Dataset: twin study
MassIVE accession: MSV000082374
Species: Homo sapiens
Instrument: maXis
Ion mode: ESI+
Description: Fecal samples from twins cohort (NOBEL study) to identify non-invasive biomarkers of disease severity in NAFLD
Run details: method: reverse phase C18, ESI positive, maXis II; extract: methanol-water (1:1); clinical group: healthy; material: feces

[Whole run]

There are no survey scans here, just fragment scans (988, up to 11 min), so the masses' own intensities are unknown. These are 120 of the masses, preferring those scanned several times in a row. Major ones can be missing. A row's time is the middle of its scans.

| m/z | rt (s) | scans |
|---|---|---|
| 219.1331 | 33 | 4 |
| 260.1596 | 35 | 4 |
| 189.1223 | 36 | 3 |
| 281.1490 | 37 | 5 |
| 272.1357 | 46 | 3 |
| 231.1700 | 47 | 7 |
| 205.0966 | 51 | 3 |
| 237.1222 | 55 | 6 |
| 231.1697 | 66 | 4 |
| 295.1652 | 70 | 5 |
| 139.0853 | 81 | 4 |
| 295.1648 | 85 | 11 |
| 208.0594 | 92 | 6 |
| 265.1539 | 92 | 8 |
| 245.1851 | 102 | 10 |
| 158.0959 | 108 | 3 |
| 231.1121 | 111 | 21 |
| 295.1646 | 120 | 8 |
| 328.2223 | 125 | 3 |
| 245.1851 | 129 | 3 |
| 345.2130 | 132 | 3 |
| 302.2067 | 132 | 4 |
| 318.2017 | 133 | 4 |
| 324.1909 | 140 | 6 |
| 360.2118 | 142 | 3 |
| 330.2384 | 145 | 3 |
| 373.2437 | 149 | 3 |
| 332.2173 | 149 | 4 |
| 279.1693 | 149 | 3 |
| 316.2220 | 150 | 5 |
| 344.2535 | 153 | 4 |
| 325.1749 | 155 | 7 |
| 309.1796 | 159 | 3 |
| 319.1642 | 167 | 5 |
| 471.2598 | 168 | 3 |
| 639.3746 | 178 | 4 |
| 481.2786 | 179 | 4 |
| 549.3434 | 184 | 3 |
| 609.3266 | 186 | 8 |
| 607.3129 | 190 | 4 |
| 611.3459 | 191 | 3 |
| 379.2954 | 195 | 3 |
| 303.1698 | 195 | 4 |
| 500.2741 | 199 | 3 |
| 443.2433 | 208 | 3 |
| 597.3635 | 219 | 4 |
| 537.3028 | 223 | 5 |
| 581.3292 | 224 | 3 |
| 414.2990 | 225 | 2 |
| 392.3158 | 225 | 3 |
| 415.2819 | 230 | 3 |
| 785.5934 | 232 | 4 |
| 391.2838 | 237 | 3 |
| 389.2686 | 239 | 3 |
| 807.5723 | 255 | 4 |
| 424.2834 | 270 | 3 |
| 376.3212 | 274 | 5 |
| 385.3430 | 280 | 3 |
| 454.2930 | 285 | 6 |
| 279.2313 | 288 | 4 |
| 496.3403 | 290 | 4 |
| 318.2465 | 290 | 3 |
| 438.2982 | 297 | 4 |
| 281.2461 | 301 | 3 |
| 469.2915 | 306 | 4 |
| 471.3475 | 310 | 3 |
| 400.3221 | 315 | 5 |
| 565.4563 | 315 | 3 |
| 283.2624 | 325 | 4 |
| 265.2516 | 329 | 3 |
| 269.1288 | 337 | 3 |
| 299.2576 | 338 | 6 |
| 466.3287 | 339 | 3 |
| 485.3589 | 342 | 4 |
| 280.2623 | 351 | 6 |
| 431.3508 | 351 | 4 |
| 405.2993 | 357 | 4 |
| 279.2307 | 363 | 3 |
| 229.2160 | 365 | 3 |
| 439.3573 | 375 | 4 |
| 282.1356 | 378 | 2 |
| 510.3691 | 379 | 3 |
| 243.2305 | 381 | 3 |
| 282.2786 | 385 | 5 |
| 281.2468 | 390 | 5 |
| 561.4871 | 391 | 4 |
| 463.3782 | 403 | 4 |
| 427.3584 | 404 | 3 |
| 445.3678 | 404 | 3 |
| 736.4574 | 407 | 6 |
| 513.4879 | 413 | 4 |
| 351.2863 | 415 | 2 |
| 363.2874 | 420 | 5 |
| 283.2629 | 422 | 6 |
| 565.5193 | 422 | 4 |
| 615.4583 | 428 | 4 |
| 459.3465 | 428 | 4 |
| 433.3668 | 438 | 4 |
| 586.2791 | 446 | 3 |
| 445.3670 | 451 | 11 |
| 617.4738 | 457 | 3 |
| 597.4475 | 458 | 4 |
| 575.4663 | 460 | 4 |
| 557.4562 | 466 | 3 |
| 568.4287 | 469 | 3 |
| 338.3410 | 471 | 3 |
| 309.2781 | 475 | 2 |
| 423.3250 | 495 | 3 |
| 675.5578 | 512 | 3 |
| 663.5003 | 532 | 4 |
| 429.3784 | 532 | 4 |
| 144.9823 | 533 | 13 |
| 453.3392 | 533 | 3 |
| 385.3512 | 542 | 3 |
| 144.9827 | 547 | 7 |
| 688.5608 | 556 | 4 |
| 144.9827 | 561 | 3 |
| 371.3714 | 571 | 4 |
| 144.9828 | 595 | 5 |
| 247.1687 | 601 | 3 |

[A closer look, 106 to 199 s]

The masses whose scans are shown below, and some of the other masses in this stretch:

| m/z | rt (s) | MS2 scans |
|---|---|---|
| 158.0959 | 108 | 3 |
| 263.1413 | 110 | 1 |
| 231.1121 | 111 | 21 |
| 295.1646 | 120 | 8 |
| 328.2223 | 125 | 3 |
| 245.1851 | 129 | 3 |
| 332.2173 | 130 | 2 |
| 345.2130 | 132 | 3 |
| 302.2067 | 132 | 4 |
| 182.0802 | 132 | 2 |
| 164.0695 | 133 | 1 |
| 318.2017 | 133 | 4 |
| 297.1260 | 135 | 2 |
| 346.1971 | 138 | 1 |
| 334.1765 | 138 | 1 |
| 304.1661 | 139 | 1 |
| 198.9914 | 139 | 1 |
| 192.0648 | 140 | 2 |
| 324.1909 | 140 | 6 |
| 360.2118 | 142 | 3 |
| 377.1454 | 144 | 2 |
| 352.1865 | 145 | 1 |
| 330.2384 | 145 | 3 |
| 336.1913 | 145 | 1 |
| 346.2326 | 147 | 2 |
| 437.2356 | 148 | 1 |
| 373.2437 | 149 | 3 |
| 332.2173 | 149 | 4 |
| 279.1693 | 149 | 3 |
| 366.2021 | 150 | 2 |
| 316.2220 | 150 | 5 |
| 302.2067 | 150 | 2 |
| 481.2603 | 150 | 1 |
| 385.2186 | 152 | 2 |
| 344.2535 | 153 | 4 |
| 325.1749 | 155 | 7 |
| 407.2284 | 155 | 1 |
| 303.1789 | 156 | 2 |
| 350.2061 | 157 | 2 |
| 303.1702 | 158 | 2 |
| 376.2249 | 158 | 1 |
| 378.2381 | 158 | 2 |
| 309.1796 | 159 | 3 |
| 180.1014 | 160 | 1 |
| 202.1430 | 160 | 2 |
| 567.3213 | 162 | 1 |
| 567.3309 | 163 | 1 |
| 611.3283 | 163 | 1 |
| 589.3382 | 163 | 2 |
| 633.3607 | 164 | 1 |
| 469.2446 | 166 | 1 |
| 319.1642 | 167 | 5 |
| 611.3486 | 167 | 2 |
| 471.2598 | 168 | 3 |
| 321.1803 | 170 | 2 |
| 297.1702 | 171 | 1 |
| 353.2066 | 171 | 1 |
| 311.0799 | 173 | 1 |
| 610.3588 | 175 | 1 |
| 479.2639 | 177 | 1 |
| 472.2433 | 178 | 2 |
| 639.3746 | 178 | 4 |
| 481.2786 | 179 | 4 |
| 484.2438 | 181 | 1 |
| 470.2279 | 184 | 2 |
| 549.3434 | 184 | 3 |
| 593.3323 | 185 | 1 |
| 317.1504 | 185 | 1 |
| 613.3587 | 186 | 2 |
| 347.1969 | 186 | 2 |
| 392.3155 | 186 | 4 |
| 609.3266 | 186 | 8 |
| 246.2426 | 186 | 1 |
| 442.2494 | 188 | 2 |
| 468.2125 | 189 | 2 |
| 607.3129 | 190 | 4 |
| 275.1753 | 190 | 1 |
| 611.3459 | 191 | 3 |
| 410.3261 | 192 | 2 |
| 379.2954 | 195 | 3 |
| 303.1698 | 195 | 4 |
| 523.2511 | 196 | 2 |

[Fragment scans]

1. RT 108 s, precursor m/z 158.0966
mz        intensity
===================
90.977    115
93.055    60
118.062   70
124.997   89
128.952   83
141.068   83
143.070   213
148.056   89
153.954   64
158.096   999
Ion formula probably C11H12N+. This scan alone may not settle the call.

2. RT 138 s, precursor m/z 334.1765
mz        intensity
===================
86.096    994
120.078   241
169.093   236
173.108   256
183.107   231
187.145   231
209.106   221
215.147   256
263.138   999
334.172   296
Low-mass fragments fit 86.096 C5H12N+. Commonly read as 86.096 (leucine or isoleucine immonium), though other structures fit.

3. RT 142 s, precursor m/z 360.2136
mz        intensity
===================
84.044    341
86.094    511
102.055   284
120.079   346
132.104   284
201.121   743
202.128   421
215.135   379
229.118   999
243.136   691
Likely formula C16H29N3O6 ([M+H]+, ion C16H30N3O6+). This scan alone may not settle the call. Confidence 0.76.
Chance of each structure for C16H29N3O6 [M+H]+:
- Asp-Leu-Ile, CCC(C)C(NC(=O)C(CC(C)C)NC(=O)C(N)CC(=O)O)C(=O)O (0.05)
- Asp-Ile-Ile, CCC(C)C(NC(=O)C(NC(=O)C(N)CC(=O)O)C(C)CC)C(=O)O (0.05)
- Asp-Leu-Leu, CC(C)CC(NC(=O)C(CC(C)C)NC(=O)C(N)CC(=O)O)C(=O)O (0.04)
- Asp-Ile-Leu, CCC(C)C(NC(=O)C(N)CC(=O)O)C(=O)NC(CC(C)C)C(=O)O (0.03)
- not listed (0.83)
Assigned peaks:
- m/z 229.118 C10H17N2O4+
- m/z 201.121 C9H17N2O3+
- m/z 120.079 C8H10N+
- m/z 102.055 C4H8NO2+
- m/z 86.094 C5H12N+
- m/z 84.044 C4H6NO+

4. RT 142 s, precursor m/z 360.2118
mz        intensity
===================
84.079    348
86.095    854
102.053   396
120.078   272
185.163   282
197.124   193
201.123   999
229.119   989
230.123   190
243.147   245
Likely formula C16H29N3O6 ([M+H]+, ion C16H30N3O6+). This scan alone may not settle the call. Confidence 0.83.
Chance of each structure for C16H29N3O6 [M+H]+:
- Asp-Leu-Ile, CCC(C)C(NC(=O)C(CC(C)C)NC(=O)C(N)CC(=O)O)C(=O)O (0.06)
- Asp-Ile-Ile, CCC(C)C(NC(=O)C(NC(=O)C(N)CC(=O)O)C(C)CC)C(=O)O (0.06)
- Asp-Leu-Leu, CC(C)CC(NC(=O)C(CC(C)C)NC(=O)C(N)CC(=O)O)C(=O)O (0.04)
- Asp-Ile-Leu, CCC(C)C(NC(=O)C(N)CC(=O)O)C(=O)NC(CC(C)C)C(=O)O (0.03)
- not listed (0.81)
Assigned peaks:
- m/z 243.147 C15H19N2O+
- m/z 201.123 C9H17N2O3+
- m/z 185.163 C10H21N2O+
- m/z 86.095 C5H12N+
- m/z 84.079 C5H10N+

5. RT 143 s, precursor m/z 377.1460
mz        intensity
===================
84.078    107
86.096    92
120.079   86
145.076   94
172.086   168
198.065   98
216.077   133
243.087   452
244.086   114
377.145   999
[M+H]+ of C17H20N4O6, probably Riboflavin, Cc1cc2nc3c(=O)[nH]c(=O)nc-3n(CC(O)C(O)C(O)CO)c2cc1C. Confidence 0.80. Class: Pteridines and derivatives.
Chance of each structure for C17H20N4O6 [M+H]+:
- Riboflavin, Cc1cc2nc3c(=O)[nH]c(=O)nc-3n(CC(O)C(O)C(O)CO)c2cc1C (0.80)
- Cc1cc2nc3[nH]c(=O)n(CC(O)C(O)C(O)CO)c(=O)c3nc2cc1C (0.06)
- Cc1cc2nc(-c3nnco3)c(=O)n(CC(O)C(O)C(O)CO)c2cc1C (0.05)
- not listed (0.09)
Assigned peaks:
- m/z 377.145 C17H21N4O6+ precursor
- m/z 244.086 C16H10N3+
- m/z 198.065 C11H8N3O+
- m/z 172.086 C10H10N3+
- m/z 145.076 C9H9N2+
- m/z 120.079 C8H10N+
- m/z 86.096 C5H12N+

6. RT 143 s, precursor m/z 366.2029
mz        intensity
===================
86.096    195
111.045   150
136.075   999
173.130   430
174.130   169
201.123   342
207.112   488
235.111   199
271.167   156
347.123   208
Ion formula probably C18H28N3O5+. This scan alone may not settle the call. Confidence 0.66.
Chance of each structure for C18H27N3O5 [M+H]+:
- Ser-Ile-Phe, CCC(C)C(NC(=O)C(N)CO)C(=O)NC(Cc1ccccc1)C(=O)O (0.06)
- Ser-Leu-Phe, CC(C)CC(NC(=O)C(N)CO)C(=O)NC(Cc1ccccc1)C(=O)O (0.05)
- Leu-Ser-Phe, CC(C)CC(N)C(=O)NC(CO)C(=O)NC(Cc1ccccc1)C(=O)O (0.05)
- Phe-Ser-Ile, CCC(C)C(NC(=O)C(CO)NC(=O)C(N)Cc1ccccc1)C(=O)O (0.04)
- not listed (0.80)
Assigned peaks:
- m/z 235.111 C17H15O+
- m/z 207.112 C11H15N2O2+
- m/z 201.123 C9H17N2O3+
- m/z 173.130 C13H17+
- m/z 136.075 C8H10NO+
- m/z 111.045 C6H7O2+
- m/z 86.096 C5H12N+

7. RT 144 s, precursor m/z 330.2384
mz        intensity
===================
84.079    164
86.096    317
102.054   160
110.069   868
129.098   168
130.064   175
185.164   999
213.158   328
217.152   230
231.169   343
Ion formula C16H32N3O4+; adduct and structure open. This scan alone may not settle the call.

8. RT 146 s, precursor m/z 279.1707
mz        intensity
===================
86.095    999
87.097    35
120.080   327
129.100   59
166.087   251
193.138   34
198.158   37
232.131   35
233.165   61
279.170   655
[M+H]+ of C15H22N2O3; a weak lead is H-Leu-Phe-OH, CC(C)CC(N)C(=O)NC(Cc1ccccc1)C(=O)O or something close to it. Confidence 0.51.
Assigned peaks:
- m/z 279.170 C15H23N2O3+ precursor
- m/z 233.165 C14H21N2O+ (loss of CH2O2)
- m/z 129.100 C6H13N2O+
- m/z 120.080 C8H10N+
- m/z 86.095 C5H12N+

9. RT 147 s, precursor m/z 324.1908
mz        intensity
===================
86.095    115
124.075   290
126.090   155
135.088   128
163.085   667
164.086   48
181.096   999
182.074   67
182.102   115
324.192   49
Likely formula C16H25N3O4 ([M+H]+, ion C16H26N3O4+). This scan alone may not settle the call. Confidence 0.73.
Assigned peaks:
- m/z 324.192 C16H26N3O4+ precursor
- m/z 181.096 C9H13N2O2+
- m/z 163.085 C9H11N2O+
- m/z 126.090 C7H12NO+
- m/z 124.075 C7H10NO+
- m/z 86.095 C5H12N+

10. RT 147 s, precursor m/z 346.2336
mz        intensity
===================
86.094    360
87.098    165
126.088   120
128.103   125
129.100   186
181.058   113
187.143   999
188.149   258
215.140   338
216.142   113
Ion formula probably C16H32N3O5+. This scan alone may not settle the call.

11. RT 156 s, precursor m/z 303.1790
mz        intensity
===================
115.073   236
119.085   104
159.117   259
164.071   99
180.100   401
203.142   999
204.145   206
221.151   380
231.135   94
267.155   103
Likely formula C15H26O6 ([M+H]+, ion C15H27O6+). Confidence 0.82. Class: Prenol lipids.
Assigned peaks:
- m/z 267.155 C15H23O4+ (loss of 2 H2O)
- m/z 231.135 C15H19O2+
- m/z 221.151 C14H21O2+
- m/z 203.142 C14H19O+
- m/z 159.117 C12H15+
- m/z 119.085 C9H11+
- m/z 115.073 C6H11O2+

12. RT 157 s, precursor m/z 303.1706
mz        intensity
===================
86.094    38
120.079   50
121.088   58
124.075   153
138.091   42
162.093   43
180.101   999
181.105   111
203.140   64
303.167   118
Ion formula probably C17H23N2O3+. Confidence 0.53.
Assigned peaks:
- m/z 303.167 C17H23N2O3+ precursor
- m/z 180.101 C10H14NO2+
- m/z 138.091 C8H12NO+
- m/z 124.075 C7H10NO+
- m/z 120.079 C8H10N+

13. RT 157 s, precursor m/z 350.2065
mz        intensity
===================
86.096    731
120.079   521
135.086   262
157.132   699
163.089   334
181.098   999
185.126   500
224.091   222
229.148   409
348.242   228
Ion formula probably C18H28N3O4+. Confidence 0.67.
Chance of each structure for C18H27N3O4 [M+H]+:
- Ala-Leu-Phe, CC(C)CC(NC(=O)C(C)N)C(=O)NC(Cc1ccccc1)C(=O)O (0.07)
- Leu-Ala-Phe, CC(C)CC(N)C(=O)NC(C)C(=O)NC(Cc1ccccc1)C(=O)O (0.07)
- Ala-Ile-Phe, CCC(C)C(NC(=O)C(C)N)C(=O)NC(Cc1ccccc1)C(=O)O (0.06)
- Ile-Ala-Phe, CCC(C)C(N)C(=O)NC(C)C(=O)NC(Cc1ccccc1)C(=O)O (0.04)
- not listed (0.76)
Assigned peaks:
- m/z 224.091 C11H14NO4+
- m/z 185.126 C9H17N2O2+
- m/z 157.132 C8H17N2O+
- m/z 120.079 C8H10N+
- m/z 86.096 C5H12N+

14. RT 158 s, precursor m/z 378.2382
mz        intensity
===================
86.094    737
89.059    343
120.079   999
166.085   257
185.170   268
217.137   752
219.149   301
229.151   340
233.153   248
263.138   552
Likely formula C20H31N3O4 ([M+H]+, ion C20H32N3O4+). This scan alone may not settle the call. Confidence 0.76.
Chance of each structure for C20H31N3O4 [M+H]+:
- Val-Ile-Phe, CCC(C)C(NC(=O)C(N)C(C)C)C(=O)NC(Cc1ccccc1)C(=O)O (0.13)
- Val-Leu-Phe, CC(C)CC(NC(=O)C(N)C(C)C)C(=O)NC(Cc1ccccc1)C(=O)O (0.11)
- Phe-Val-Ile, CCC(C)C(NC(=O)C(NC(=O)C(N)Cc1ccccc1)C(C)C)C(=O)O (0.05)
- Phe-Val-Leu, CC(C)CC(NC(=O)C(NC(=O)C(N)Cc1ccccc1)C(C)C)C(=O)O (0.03)
- not listed (0.68)
Assigned peaks:
- m/z 263.138 C14H19N2O3+
- m/z 233.153 C15H21O2+
- m/z 219.149 C13H19N2O+
- m/z 166.085 C9H12NO2+
- m/z 120.079 C8H10N+
- m/z 86.094 C5H12N+

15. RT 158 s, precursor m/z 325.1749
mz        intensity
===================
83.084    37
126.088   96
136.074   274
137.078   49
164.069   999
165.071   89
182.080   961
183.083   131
Ion formula probably C16H25N2O5+. This scan alone may not settle the call. Confidence 0.71.
Assigned peaks:
- m/z 182.080 C9H12NO3+
- m/z 164.069 C9H10NO2+
- m/z 136.074 C8H10NO+

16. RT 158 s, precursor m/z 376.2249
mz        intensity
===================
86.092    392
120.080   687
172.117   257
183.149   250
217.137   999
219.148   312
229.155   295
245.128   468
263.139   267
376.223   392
Ion formula probably C17H34N3O4S+. Confidence 0.53.
Chance of each structure for C17H33N3O4S [M+H]+:
- Leu-Met-Ile, CCC(C)C(NC(=O)C(CCSC)NC(=O)C(N)CC(C)C)C(=O)O (0.10)
- Leu-Met-Leu, CSCCC(NC(=O)C(N)CC(C)C)C(=O)NC(CC(C)C)C(=O)O (0.05)
- Ile-Met-Leu, CCC(C)C(N)C(=O)NC(CCSC)C(=O)NC(CC(C)C)C(=O)O (0.04)
- not listed (0.81)
Assigned peaks:
- m/z 376.223 C17H34N3O4S+ precursor
- m/z 263.139 C11H23N2O3S+
- m/z 245.128 C11H21N2O2S+
- m/z 229.155 C11H21N2O3+
- m/z 217.137 C10H21N2OS+
- m/z 183.149 C10H19N2O+
- m/z 120.080 C8H10N+

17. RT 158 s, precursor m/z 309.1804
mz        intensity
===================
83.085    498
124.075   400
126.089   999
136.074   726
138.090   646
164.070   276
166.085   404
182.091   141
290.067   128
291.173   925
Ion formula probably C16H25N2O4+. Confidence 0.55.
Assigned peaks:
- m/z 166.085 C9H12NO2+
- m/z 164.070 C9H10NO2+
- m/z 138.090 C8H12NO+
- m/z 136.074 C8H10NO+
- m/z 126.089 C7H12NO+
- m/z 124.075 C7H10NO+
- m/z 83.085 C6H11+

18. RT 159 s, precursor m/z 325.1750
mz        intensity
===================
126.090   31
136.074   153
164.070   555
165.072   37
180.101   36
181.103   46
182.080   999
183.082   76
Ion formula probably C16H25N2O5+. This scan alone may not settle the call. Confidence 0.69.
Assigned peaks:
- m/z 182.080 C9H12NO3+
- m/z 164.070 C9H10NO2+
- m/z 136.074 C8H10NO+

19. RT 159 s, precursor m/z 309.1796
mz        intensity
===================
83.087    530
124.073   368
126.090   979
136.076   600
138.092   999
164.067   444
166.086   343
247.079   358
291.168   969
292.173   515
Likely formula C16H24N2O4 ([M+H]+, ion C16H25N2O4+).

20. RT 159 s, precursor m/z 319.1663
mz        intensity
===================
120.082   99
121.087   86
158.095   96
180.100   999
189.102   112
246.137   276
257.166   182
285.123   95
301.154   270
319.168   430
Likely formula C17H22N2O4 ([M+H]+, ion C17H23N2O4+). This scan alone may not settle the call. Confidence 0.81.
Assigned peaks:
- m/z 301.154 C17H21N2O3+ (loss of H2O)
- m/z 285.123 C16H17N2O3+
- m/z 189.102 C11H13N2O+
- m/z 180.100 C10H14NO2+
- m/z 158.095 C11H12N+

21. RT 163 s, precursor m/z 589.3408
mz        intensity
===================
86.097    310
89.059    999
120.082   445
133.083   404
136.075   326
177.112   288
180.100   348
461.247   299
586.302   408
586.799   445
Low-mass fragments fit 89.059 C4H9O2+, 86.097 C5H12N+. Commonly read as 89.059 (polyethylene glycol unit), 86.097 (leucine or isoleucine immonium), though other structures fit.

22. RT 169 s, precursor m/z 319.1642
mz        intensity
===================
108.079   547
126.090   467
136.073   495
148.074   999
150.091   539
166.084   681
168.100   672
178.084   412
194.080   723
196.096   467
Likely formula C17H22N2O4 ([M+H]+, ion C17H23N2O4+). Confidence 0.80.
Assigned peaks:
- m/z 196.096 C10H14NO3+
- m/z 194.080 C10H12NO3+
- m/z 178.084 C10H12NO2+
- m/z 168.100 C9H14NO2+
- m/z 166.084 C9H12NO2+
- m/z 150.091 C9H12NO+
- m/z 148.074 C9H10NO+
- m/z 126.090 C7H12NO+

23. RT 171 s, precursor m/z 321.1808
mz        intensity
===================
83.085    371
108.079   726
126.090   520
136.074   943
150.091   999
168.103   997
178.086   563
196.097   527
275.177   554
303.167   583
Ion formula probably C17H25N2O4+. Confidence 0.56.
Assigned peaks:
- m/z 303.167 C17H23N2O3+ (loss of H2O)
- m/z 196.097 C10H14NO3+
- m/z 178.086 C10H12NO2+
- m/z 150.091 C9H12NO+
- m/z 136.074 C8H10NO+
- m/z 126.090 C7H12NO+
- m/z 83.085 C6H11+

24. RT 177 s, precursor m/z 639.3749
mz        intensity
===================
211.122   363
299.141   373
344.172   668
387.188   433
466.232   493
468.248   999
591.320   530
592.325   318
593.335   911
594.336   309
Likely formula C35H50N4O7 ([M+H]+, ion C35H51N4O7+). Confidence 0.74.
Assigned peaks:
- m/z 468.248 C26H34N3O5+
- m/z 466.232 C26H32N3O5+
- m/z 387.188 C21H27N2O5+
- m/z 344.172 C22H22N3O+
- m/z 299.141 C22H19O+
- m/z 211.122 C14H15N2+

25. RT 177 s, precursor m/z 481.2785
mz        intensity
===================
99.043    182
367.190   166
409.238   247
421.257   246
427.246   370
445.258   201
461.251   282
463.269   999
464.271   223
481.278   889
Likely formula C26H40O8 ([M+H]+, ion C26H41O8+). Confidence 0.77.
Assigned peaks:
- m/z 481.278 C26H41O8+ precursor
- m/z 463.269 C26H39O7+ (loss of H2O)
- m/z 445.258 C26H37O6+ (loss of 2 H2O)
- m/z 427.246 C26H35O5+ (loss of 3 H2O)
- m/z 421.257 C24H37O6+ (loss of C2H4O2)
- m/z 409.238 C26H33O4+
- m/z 367.190 C23H27O4+
- m/z 99.043 C5H7O2+

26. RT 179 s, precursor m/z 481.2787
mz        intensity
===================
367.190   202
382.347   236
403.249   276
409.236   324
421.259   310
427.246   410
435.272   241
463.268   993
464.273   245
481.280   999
Likely formula C26H40O8 ([M+H]+, ion C26H41O8+). Confidence 0.77.
Assigned peaks:
- m/z 481.280 C26H41O8+ precursor
- m/z 463.268 C26H39O7+ (loss of H2O)
- m/z 435.272 C25H39O6+ (loss of CH2O2)
- m/z 427.246 C26H35O5+ (loss of 3 H2O)
- m/z 421.259 C24H37O6+ (loss of C2H4O2)
- m/z 409.236 C26H33O4+
- m/z 367.190 C23H27O4+

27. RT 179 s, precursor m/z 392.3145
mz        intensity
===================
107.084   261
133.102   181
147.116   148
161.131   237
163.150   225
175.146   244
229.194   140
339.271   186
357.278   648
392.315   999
Ion formula C24H42NO3+; adduct and structure open.

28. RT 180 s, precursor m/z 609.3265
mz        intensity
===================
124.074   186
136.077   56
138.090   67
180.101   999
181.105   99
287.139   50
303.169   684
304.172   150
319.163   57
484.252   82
Likely formula C33H44N4O7 ([M+H]+, ion C33H45N4O7+). Confidence 0.83.
Assigned peaks:
- m/z 319.163 C17H23N2O4+
- m/z 303.169 C17H23N2O3+
- m/z 180.101 C10H14NO2+
- m/z 138.090 C8H12NO+
- m/z 124.074 C7H10NO+

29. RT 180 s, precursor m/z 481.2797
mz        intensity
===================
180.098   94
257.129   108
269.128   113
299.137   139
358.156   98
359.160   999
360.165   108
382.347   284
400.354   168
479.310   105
Ion formula probably C26H41O8+. This scan alone may not settle the call. Much of the strong signal is not assigned to this ion.

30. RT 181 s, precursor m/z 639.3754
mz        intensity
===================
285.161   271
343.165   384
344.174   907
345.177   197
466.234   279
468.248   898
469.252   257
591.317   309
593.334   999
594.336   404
Likely formula C35H50N4O7 ([M+H]+, ion C35H51N4O7+). Confidence 0.76.
Assigned peaks:
- m/z 593.334 C33H45N4O6+ (loss of C2H6O)
- m/z 591.317 C33H43N4O6+
- m/z 468.248 C26H34N3O5+
- m/z 466.234 C26H32N3O5+
- m/z 344.174 C22H22N3O+
- m/z 285.161 C22H21+

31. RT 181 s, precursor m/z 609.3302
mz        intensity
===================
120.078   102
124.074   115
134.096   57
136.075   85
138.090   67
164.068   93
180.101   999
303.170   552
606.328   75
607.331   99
Likely formula C33H44N4O7 ([M+H]+, ion C33H45N4O7+). This scan alone may not settle the call. Confidence 0.81.
Chance of each structure for C33H44N4O7 [M+H]+:
- CCC1=C(C)C(Cc2[nH]c(Cc3[nH]c(CC4NC(=O)C(C)=C4CCO)c(C)c3CCC(=O)O)c(CCC(=O)O)c2C)NC1=O (0.22)
- CC=C1C(=O)NC(Cc2[nH]c(Cc3[nH]c(=CC4NC(=O)C(C)C4CC)c(=CO)c3CCC(=O)O)c(CCC(=O)O)c2C)C1C (0.03)
- CCC1C(=O)NC(Cc2[nH]c(Cc3[nH]c(C=C4NC(=O)C(C)C4CC)c(C)c3CCC(=O)O)c(CCC(=O)O)c2C)C1=CO (0.03)
- not listed (0.72)
Assigned peaks:
- m/z 180.101 C10H14NO2+
- m/z 138.090 C8H12NO+
- m/z 136.075 C8H10NO+
- m/z 134.096 C9H12N+
- m/z 124.074 C7H10NO+

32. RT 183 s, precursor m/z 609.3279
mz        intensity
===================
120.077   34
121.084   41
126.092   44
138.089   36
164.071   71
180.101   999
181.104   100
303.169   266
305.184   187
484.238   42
Likely formula C33H44N4O7 ([M+H]+, ion C33H45N4O7+). Confidence 0.83. Class: Tetrapyrroles and derivatives.
Assigned peaks:
- m/z 484.238 C26H34N3O6+
- m/z 305.184 C17H25N2O3+
- m/z 303.169 C17H23N2O3+
- m/z 180.101 C10H14NO2+
- m/z 121.084 C5H13O3+

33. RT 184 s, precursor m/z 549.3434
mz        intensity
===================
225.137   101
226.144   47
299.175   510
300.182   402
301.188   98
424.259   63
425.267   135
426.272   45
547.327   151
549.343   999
Likely formula C32H44N4O4 ([M+H]+, ion C32H45N4O4+). This scan alone may not settle the call. Confidence 0.85.
Assigned peaks:
- m/z 549.343 C32H45N4O4+ precursor
- m/z 425.267 C27H37O4+
- m/z 299.175 C18H23N2O2+
- m/z 226.144 C12H20NO3+
- m/z 225.137 C15H17N2+

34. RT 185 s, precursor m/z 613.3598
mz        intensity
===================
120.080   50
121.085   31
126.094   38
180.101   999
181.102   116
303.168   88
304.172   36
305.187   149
Ion formula probably C33H49N4O7+. Confidence 0.70.
Assigned peaks:
- m/z 305.187 C22H25O+
- m/z 303.168 C17H23N2O3+
- m/z 180.101 C10H14NO2+
- m/z 120.080 C8H10N+

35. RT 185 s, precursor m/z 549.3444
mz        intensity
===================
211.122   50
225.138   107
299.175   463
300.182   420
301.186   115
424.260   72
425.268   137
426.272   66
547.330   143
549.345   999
Likely formula C32H44N4O4 ([M+H]+, ion C32H45N4O4+). This scan alone may not settle the call. Confidence 0.82.
Assigned peaks:
- m/z 549.345 C32H45N4O4+ precursor
- m/z 424.260 C30H34NO+
- m/z 299.175 C18H23N2O2+
- m/z 225.138 C15H17N2+
- m/z 211.122 C14H15N2+

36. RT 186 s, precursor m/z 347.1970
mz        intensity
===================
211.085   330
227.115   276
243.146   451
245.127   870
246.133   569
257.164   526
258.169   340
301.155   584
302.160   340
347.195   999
Ion formula probably C19H27N2O4+. This scan alone may not settle the call. Confidence 0.74.
Assigned peaks:
- m/z 347.195 C19H27N2O4+ precursor
- m/z 258.169 C13H24NO4+ (loss of C6H3N)
- m/z 257.164 C16H21N2O+ (loss of C3H6O3)
- m/z 245.127 C14H17N2O2+
- m/z 243.146 C15H19N2O+
- m/z 227.115 C14H15N2O+

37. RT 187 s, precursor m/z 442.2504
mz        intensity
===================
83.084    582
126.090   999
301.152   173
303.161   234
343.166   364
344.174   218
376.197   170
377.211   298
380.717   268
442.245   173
Low-mass fragments fit 83.084 C6H11+.

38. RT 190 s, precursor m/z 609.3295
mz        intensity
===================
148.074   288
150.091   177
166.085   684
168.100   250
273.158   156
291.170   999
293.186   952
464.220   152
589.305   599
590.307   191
Likely formula C33H44N4O7 ([M+H]+, ion C33H45N4O7+). Confidence 0.82.
Assigned peaks:
- m/z 464.220 C31H30NO3+
- m/z 291.170 C16H23N2O3+
- m/z 273.158 C16H21N2O2+
- m/z 168.100 C9H14NO2+
- m/z 166.085 C9H12NO2+
- m/z 150.091 C9H12NO+

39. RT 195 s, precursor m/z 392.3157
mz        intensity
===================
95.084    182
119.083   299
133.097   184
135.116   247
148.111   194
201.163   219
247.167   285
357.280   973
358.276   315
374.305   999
Ion formula probably C24H42NO3+.

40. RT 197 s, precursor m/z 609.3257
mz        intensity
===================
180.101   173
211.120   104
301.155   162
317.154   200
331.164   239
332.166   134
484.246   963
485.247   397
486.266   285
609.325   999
Likely formula C33H44N4O7 ([M+H]+, ion C33H45N4O7+). This scan alone may not settle the call. Confidence 0.76.
Assigned peaks:
- m/z 484.246 C31H34NO4+
- m/z 332.166 C15H26NO7+
- m/z 180.101 C10H14NO2+

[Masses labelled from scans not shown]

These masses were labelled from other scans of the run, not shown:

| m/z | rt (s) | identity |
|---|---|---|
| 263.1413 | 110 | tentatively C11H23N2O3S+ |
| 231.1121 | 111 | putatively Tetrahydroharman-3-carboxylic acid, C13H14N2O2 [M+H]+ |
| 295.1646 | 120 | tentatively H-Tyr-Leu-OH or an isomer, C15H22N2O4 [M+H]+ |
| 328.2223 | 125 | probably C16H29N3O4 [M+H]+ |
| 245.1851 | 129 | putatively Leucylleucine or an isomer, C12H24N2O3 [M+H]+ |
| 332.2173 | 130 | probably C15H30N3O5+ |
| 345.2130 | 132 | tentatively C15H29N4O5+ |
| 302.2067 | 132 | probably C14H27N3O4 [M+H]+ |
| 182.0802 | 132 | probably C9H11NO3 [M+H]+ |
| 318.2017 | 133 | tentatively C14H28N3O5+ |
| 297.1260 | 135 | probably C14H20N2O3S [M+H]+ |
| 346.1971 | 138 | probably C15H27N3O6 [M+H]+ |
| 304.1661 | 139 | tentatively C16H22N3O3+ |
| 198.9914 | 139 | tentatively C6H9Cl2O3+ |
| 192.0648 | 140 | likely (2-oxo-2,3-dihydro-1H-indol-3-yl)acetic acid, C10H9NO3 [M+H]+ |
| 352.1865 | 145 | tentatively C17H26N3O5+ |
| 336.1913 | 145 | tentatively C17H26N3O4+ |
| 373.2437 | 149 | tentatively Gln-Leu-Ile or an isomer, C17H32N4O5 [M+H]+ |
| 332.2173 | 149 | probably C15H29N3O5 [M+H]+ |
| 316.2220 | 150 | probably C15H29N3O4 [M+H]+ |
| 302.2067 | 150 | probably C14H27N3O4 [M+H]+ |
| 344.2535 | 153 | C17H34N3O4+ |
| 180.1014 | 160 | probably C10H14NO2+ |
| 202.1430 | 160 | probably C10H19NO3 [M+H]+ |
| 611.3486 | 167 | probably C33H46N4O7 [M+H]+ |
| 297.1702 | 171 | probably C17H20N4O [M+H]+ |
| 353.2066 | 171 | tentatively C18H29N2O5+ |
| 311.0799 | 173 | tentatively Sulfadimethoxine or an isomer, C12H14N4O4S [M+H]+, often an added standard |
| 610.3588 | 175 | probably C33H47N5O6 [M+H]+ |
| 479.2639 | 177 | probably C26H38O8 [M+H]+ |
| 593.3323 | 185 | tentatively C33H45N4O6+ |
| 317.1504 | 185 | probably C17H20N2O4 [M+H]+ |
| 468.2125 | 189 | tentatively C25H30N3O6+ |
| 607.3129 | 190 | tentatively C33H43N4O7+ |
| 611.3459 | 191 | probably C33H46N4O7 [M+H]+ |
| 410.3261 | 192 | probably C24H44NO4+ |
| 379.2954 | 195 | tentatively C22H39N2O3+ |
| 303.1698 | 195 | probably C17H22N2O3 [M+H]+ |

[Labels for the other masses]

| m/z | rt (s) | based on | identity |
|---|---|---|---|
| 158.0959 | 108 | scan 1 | tentatively C11H12N+ |
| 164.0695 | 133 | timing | probably [M+H-H2O]+ of the molecule that gives 182.0802 (C9H11NO3) |
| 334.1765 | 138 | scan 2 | no label |
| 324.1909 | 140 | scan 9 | probably C16H25N3O4 [M+H]+ |
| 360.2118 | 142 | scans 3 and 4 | probably C16H29N3O6 [M+H]+ |
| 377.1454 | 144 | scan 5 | likely Riboflavin, C17H20N4O6 [M+H]+ |
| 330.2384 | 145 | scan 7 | probably C16H32N3O4+ |
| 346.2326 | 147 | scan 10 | tentatively C16H32N3O5+ |
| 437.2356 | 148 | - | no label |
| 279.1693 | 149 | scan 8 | tentatively H-Leu-Phe-OH or an isomer, C15H22N2O3 [M+H]+ |
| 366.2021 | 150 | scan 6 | tentatively C18H28N3O5+ |
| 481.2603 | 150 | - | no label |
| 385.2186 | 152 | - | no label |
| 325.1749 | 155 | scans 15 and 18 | tentatively C16H25N2O5+ |
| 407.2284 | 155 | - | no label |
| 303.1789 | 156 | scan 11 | probably C15H26O6 [M+H]+ |
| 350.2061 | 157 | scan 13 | tentatively C18H28N3O4+ |
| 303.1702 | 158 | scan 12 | tentatively C17H23N2O3+ |
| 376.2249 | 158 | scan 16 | tentatively C17H34N3O4S+ |
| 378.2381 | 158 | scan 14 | probably C20H31N3O4 [M+H]+ |
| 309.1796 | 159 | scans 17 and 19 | probably C16H24N2O4 [M+H]+ |
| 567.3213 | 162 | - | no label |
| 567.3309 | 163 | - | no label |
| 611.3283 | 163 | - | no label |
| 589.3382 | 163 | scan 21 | no label |
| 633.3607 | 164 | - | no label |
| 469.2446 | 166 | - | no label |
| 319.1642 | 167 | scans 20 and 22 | probably C17H22N2O4 [M+H]+ |
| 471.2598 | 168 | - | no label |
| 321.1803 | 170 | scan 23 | tentatively C17H25N2O4+ |
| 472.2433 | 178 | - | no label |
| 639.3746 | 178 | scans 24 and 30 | probably C35H50N4O7 [M+H]+ |
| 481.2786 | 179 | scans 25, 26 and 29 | probably C26H40O8 [M+H]+ |
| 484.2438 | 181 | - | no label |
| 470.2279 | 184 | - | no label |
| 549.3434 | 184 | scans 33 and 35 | probably C32H44N4O4 [M+H]+ |
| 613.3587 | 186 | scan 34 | tentatively C33H49N4O7+ |
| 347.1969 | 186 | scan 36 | tentatively C19H27N2O4+ |
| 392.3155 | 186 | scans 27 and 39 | probably C24H42NO3+ |
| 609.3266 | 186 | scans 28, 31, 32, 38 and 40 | probably C33H44N4O7 [M+H]+ |
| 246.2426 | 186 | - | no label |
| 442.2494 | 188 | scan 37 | no label |
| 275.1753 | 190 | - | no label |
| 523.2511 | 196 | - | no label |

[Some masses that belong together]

- At 132 s, 2 masses probably come from one molecule, C9H11NO3: 182.0802 [M+H]+ and 164.0695 [M+H-H2O]+.